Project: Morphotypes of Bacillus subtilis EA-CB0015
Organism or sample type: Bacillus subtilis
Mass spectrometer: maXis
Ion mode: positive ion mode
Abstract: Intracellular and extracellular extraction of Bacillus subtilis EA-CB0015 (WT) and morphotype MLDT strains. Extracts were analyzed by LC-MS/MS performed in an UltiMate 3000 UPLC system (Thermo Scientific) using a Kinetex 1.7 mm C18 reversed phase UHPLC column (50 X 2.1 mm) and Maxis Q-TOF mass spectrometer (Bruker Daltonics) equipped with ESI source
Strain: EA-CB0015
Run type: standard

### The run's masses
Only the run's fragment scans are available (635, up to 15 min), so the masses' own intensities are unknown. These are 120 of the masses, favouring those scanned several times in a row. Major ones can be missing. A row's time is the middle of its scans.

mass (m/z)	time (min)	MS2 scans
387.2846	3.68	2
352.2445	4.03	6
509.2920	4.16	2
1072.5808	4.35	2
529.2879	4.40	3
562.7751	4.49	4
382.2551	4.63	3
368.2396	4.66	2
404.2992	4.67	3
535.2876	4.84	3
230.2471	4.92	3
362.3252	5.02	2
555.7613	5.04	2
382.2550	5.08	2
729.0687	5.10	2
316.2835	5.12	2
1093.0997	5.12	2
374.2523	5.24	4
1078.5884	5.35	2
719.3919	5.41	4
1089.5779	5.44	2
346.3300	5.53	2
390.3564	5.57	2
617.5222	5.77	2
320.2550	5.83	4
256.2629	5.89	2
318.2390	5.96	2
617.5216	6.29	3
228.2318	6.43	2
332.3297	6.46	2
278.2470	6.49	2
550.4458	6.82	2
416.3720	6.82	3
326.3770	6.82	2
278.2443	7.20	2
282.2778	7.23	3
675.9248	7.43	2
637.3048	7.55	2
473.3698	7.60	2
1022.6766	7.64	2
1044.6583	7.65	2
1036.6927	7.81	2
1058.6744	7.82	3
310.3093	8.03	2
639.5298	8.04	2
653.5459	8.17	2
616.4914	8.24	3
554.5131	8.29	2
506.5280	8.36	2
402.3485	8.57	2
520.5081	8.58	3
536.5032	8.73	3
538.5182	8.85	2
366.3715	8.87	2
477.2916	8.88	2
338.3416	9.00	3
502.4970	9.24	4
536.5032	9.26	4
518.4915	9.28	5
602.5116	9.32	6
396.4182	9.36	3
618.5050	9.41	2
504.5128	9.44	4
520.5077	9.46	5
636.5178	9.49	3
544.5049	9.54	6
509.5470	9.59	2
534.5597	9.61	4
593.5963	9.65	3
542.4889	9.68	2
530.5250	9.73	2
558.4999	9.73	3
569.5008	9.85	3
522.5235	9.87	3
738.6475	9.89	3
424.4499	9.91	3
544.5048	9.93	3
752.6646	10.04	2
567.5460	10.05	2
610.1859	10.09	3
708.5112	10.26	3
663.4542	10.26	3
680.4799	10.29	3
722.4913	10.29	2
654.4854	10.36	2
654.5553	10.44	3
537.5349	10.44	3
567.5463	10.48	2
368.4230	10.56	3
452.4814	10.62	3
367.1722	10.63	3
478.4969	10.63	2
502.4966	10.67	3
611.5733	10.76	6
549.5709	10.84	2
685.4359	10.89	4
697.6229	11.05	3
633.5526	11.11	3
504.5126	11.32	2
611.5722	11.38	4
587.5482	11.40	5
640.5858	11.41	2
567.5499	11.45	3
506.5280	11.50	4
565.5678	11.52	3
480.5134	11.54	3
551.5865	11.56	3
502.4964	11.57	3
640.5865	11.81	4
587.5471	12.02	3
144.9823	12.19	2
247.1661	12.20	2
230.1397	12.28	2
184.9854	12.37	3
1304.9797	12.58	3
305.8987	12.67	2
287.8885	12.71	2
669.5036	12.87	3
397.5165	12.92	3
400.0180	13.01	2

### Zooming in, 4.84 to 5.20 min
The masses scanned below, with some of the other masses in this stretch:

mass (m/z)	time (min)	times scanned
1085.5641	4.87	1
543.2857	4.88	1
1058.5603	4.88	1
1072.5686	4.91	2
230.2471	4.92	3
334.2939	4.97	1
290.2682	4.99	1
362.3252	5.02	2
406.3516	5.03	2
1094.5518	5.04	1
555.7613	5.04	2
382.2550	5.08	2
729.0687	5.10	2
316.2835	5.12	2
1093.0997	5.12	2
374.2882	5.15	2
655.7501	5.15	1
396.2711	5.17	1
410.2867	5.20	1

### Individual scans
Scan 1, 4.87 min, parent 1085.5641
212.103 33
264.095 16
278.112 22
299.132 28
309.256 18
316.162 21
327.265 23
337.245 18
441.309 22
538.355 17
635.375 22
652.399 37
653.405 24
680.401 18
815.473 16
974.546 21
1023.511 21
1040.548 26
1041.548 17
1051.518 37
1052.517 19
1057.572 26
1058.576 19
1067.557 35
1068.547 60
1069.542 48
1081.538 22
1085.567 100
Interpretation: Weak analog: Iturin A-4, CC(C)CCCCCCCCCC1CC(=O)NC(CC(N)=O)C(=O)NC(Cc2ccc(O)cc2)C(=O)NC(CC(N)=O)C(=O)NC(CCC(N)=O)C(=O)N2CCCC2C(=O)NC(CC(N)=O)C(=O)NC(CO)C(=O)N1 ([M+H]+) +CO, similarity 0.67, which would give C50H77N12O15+. Losses from the precursor: NH3 to 1068.547, H2O to 1067.557, CO to 1057.572, CH3NO to 1040.548.

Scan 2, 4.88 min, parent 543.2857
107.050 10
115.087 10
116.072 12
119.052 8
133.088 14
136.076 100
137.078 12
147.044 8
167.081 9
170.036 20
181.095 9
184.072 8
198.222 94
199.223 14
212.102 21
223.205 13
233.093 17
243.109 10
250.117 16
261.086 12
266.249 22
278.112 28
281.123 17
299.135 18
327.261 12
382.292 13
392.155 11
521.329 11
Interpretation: Small ions: 116.072 C5H10NO2+, 115.087 C5H11N2O+.

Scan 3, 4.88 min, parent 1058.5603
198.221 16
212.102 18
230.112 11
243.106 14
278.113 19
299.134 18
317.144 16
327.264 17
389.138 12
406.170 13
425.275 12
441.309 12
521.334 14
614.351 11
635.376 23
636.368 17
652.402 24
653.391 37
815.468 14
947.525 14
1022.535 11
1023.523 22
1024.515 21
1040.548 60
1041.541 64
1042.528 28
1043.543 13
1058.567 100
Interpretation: Ion formula probably C48H76N13O14+.
Peak formulas, by exact mass: 198.221 C13H28N+ | 1023.523 C48H71N12O13+ (H2O + NH3 lost) | 1024.515 C47H70N13O13+ | 1040.548 C48H74N13O13+ (H2O lost) | 1041.541 C48H73N12O14+ (NH3 lost) | 1042.528 C47H72N13O14+ (CH4 lost) | 1058.567 C48H76N13O14+ precursor

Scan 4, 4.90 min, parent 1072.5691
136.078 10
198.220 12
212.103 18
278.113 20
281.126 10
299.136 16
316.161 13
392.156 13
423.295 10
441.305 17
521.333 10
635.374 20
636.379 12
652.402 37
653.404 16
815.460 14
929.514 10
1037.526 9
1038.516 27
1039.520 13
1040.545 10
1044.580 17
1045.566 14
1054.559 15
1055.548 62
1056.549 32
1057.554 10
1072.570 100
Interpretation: Likely formula C50H77N11O15 ([M+H]+, ion C50H78N11O15+).
Peak formulas, by exact mass: 212.103 C9H14N3O3+ | 1037.526 C50H73N10O14+ (H2O + NH3 lost) | 1040.545 C49H74N11O14+ (CH4O lost) | 1044.580 C49H78N11O14+ (CO lost) | 1045.566 C49H77N10O15+ (HCN lost) | 1054.559 C50H76N11O14+ (H2O lost) | 1055.548 C50H75N10O15+ (NH3 lost) | 1072.570 C50H78N11O15+ precursor

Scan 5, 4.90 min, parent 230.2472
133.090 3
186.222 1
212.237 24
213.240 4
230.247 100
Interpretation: Composition C14H32NO+; not identified further.
Peak formulas, by exact mass: 186.222 C12H28N+ (C2H4O lost) | 212.237 C14H30N+ (H2O lost) | 230.247 C14H32NO+ precursor
Chance of each structure for C14H31NO [M+H]+: 12-(dimethylamino)dodecan-6-ol, CCCCCC(O)CCCCCCN(C)C (0.10) | 12-(dimethylamino)dodecan-2-ol, CC(O)CCCCCCCCCCN(C)C (0.08) | not listed (0.82)

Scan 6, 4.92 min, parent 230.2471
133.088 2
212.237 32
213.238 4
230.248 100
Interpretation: Likely formula C14H31NO ([M+H]+, ion C14H32NO+).
Peak formulas, by exact mass: 212.237 C14H30N+ (H2O lost) | 230.248 C14H32NO+ precursor
Chance of each structure for C14H31NO [M+H]+: 14-aminotetradecan-1-ol, NCCCCCCCCCCCCCCO (0.18) | 12-(dimethylamino)dodecan-6-ol, CCCCCC(O)CCCCCCN(C)C (0.15) | not listed (0.67)

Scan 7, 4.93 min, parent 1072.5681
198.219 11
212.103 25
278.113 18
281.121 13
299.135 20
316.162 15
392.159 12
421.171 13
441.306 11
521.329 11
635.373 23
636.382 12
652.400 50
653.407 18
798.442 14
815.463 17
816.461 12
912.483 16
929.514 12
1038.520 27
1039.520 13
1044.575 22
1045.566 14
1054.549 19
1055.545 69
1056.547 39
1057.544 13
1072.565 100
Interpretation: Likely formula C50H77N11O15 ([M+H]+, ion C50H78N11O15+).
Peak formulas, by exact mass: 1038.520 C49H72N11O14+ | 1044.575 C49H78N11O14+ (CO lost) | 1045.566 C49H77N10O15+ (HCN lost) | 1055.545 C50H75N10O15+ (NH3 lost) | 1056.547 C49H74N11O15+ (CH4 lost) | 1072.565 C50H78N11O15+ precursor

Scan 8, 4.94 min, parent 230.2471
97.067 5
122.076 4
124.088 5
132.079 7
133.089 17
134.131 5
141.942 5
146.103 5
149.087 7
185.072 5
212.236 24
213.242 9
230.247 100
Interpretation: Ion formula probably C14H32NO+.

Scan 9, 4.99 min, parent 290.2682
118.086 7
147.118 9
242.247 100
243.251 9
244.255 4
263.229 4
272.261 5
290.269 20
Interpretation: Ion formula probably C16H36NO3+.
Peak formulas, by exact mass: 118.086 C5H12NO2+ | 147.118 C11H15+ | 242.247 C15H32NO+ (CH4O2 lost) | 272.261 C16H34NO2+ (H2O lost) | 290.269 C16H36NO3+ precursor

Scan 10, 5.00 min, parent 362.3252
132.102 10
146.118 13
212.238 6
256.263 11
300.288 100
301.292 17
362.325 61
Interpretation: Likely formula C20H43NO4 ([M+H]+, ion C20H44NO4+).
Peak formulas, by exact mass: 132.102 C6H14NO2+ | 146.118 C7H16NO2+ | 212.238 C14H30N+ | 256.263 C16H34NO+ | 300.288 C18H38NO2+ (C2H6O2 lost) | 362.325 C20H44NO4+ precursor
Chance of each structure for C20H43NO4 [M+H]+: CCCCCCCCCCCCN(CCOCCO)CCOCCO (0.36) | not listed (0.64)

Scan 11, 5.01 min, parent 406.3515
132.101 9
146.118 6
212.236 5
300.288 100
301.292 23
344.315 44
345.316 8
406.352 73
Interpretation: Tentatively CCCCCCCCCCCCN(CCOCCO)CCOCCOCCO or a related isomer (C22H47NO5, [M+H]+).
Peak formulas, by exact mass: 132.101 C6H14NO2+ | 146.118 C7H16NO2+ | 212.236 C14H30N+ | 300.288 C18H38NO2+ | 344.315 C20H42NO3+ (C2H6O2 lost) | 406.352 C22H48NO5+ precursor

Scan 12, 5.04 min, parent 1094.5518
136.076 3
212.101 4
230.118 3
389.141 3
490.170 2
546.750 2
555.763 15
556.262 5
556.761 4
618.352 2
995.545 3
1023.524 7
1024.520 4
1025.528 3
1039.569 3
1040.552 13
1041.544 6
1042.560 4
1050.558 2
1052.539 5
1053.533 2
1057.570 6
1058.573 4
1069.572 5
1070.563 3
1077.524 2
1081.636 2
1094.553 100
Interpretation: Losses from the precursor: NH3 to 1077.524, HCl to 1058.573, C2H2O to 1052.539.

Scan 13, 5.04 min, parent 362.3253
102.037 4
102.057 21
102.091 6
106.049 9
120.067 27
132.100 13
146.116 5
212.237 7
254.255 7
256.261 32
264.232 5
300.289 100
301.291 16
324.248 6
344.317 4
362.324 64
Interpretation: Ion formula probably C20H44NO4+.
Peak formulas, by exact mass: 102.091 C5H12NO+ | 106.049 C3H8NO3+ | 120.067 C4H10NO3+ | 212.237 C14H30N+ | 264.232 C17H30NO+ | 300.289 C18H38NO2+ (C2H6O2 lost) | 344.317 C20H42NO3+ (H2O lost) | 362.324 C20H44NO4+ precursor

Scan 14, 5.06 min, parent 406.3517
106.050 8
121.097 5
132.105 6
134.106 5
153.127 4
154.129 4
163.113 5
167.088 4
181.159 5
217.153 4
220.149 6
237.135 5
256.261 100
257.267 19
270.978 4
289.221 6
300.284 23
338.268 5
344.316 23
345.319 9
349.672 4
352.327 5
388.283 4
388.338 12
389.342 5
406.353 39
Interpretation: Composition C22H48NO5+; not identified further. This scan alone may not settle the call.

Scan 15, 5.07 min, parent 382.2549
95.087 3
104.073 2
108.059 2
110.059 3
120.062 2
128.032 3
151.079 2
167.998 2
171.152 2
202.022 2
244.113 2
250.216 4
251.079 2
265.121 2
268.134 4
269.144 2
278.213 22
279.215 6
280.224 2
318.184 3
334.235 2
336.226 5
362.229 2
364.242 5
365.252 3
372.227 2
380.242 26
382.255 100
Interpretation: Ion formula probably C19H37NNaO5+. This scan alone may not settle the call.

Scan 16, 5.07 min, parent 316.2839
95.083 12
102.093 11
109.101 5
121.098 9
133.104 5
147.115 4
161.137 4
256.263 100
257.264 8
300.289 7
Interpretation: Composition C18H38NO3+; not identified further.
Peak formulas, by exact mass: 102.093 C5H12NO+ | 109.101 C8H13+ | 256.263 C16H34NO+ (C2H4O2 lost)

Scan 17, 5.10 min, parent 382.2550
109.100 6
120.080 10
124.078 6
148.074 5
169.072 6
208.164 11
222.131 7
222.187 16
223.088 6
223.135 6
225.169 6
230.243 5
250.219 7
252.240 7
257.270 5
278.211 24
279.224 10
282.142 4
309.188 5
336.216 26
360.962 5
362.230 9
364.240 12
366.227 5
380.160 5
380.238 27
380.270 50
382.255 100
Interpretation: Ion formula probably C19H37NNaO5+. This scan alone may not settle the call.

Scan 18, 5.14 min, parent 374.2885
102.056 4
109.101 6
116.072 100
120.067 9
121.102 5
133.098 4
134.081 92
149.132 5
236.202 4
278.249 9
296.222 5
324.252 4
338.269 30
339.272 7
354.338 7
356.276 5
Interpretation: Likely formula C20H39NO5 ([M+H]+, ion C20H40NO5+).
Peak formulas, by exact mass: 102.056 C4H8NO2+ | 109.101 C8H13+ | 116.072 C5H10NO2+ | 120.067 C4H10NO3+ | 121.102 C9H13+ | 134.081 C5H12NO3+ | 149.132 C11H17+ | 278.249 C18H32NO+ | 296.222 C17H30NO3+ | 324.252 C19H34NO3+ | 338.269 C20H36NO3+ (2 H2O lost)

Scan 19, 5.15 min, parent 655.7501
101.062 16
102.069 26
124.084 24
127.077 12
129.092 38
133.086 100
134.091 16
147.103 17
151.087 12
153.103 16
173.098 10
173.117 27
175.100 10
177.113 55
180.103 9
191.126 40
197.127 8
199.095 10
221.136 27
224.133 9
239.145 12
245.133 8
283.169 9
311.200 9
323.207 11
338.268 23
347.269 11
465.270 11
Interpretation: Small ions: 129.092 C7H13O2+, 127.077 C7H11O2+.

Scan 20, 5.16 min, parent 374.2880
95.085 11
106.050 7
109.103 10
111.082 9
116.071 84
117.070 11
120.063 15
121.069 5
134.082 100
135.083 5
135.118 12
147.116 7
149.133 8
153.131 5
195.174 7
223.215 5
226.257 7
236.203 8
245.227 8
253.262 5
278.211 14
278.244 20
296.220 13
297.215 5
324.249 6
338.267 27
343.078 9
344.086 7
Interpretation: Composition C20H40NO5+; not identified further. This scan alone may not settle the call.
Peak formulas, by exact mass: 95.085 C7H11+ | 106.050 C3H8NO3+ | 111.082 C7H11O+ | 116.071 C5H10NO2+ | 117.070 C9H9+ | 134.082 C5H12NO3+ | 135.118 C10H15+ | 147.116 C11H15+ | 149.133 C11H17+ | 195.174 C13H23O+ | 245.227 C18H29+ | 278.211 C17H28NO2+

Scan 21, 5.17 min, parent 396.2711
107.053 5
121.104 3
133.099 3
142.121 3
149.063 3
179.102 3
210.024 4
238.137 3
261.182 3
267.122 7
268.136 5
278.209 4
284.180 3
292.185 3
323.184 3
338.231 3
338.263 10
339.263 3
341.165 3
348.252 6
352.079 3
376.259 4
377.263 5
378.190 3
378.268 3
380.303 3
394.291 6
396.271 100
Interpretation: Comes out with scan 18, and together they fit one molecule, C20H39NO5, as [M+H]+ there and [M+Na]+ here. That would make the ion C20H39NNaO5+.

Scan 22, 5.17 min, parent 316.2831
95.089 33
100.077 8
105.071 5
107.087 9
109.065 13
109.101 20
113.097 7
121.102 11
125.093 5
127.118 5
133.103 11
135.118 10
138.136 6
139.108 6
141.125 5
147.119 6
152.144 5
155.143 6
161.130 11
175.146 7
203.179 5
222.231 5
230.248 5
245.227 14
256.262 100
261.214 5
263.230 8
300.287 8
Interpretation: Ion formula probably C18H38NO3+.
Peak formulas, by exact mass: 105.071 C8H9+ | 107.087 C8H11+ | 109.065 C7H9O+ | 109.101 C8H13+ | 113.097 C7H13O+ | 121.102 C9H13+ | 133.103 C10H13+ | 135.118 C10H15+ | 147.119 C11H15+ | 152.144 C10H18N+ | 155.143 C10H19O+ | 203.179 C15H23+ | 230.248 C14H32NO+ (C4H6O2 lost) | 245.227 C18H29+ | 256.262 C16H34NO+ (C2H4O2 lost)

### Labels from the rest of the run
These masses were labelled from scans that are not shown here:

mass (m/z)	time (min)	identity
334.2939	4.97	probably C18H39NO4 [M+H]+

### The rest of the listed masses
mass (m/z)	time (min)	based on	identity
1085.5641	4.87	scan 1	unlabelled
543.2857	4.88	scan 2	unlabelled
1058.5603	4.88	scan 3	tentatively C48H76N13O14+
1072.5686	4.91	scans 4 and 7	probably C50H77N11O15 [M+H]+
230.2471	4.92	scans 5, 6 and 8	probably C14H31NO [M+H]+
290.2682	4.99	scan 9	tentatively C16H36NO3+
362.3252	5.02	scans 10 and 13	probably C20H43NO4 [M+H]+
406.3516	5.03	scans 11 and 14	tentatively CCCCCCCCCCCCN(CCOCCO)CCOCCOCCO or an isomer, C22H47NO5 [M+H]+, usually a lab contaminant
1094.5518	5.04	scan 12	unlabelled
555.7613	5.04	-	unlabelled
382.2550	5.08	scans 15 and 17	tentatively C19H37NNaO5+
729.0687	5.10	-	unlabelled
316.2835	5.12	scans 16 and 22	C18H38NO3+
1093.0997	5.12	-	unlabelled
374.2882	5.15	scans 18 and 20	probably C20H39NO5 [M+H]+
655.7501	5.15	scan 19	unlabelled
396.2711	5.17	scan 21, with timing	probably [M+Na]+ of the molecule that gives 374.2882 (C20H39NO5)
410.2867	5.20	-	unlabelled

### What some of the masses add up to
- At 5.15 min, 2 masses probably come from one molecule, C20H39NO5: 374.2882 [M+H]+ and 396.2711 [M+Na]+.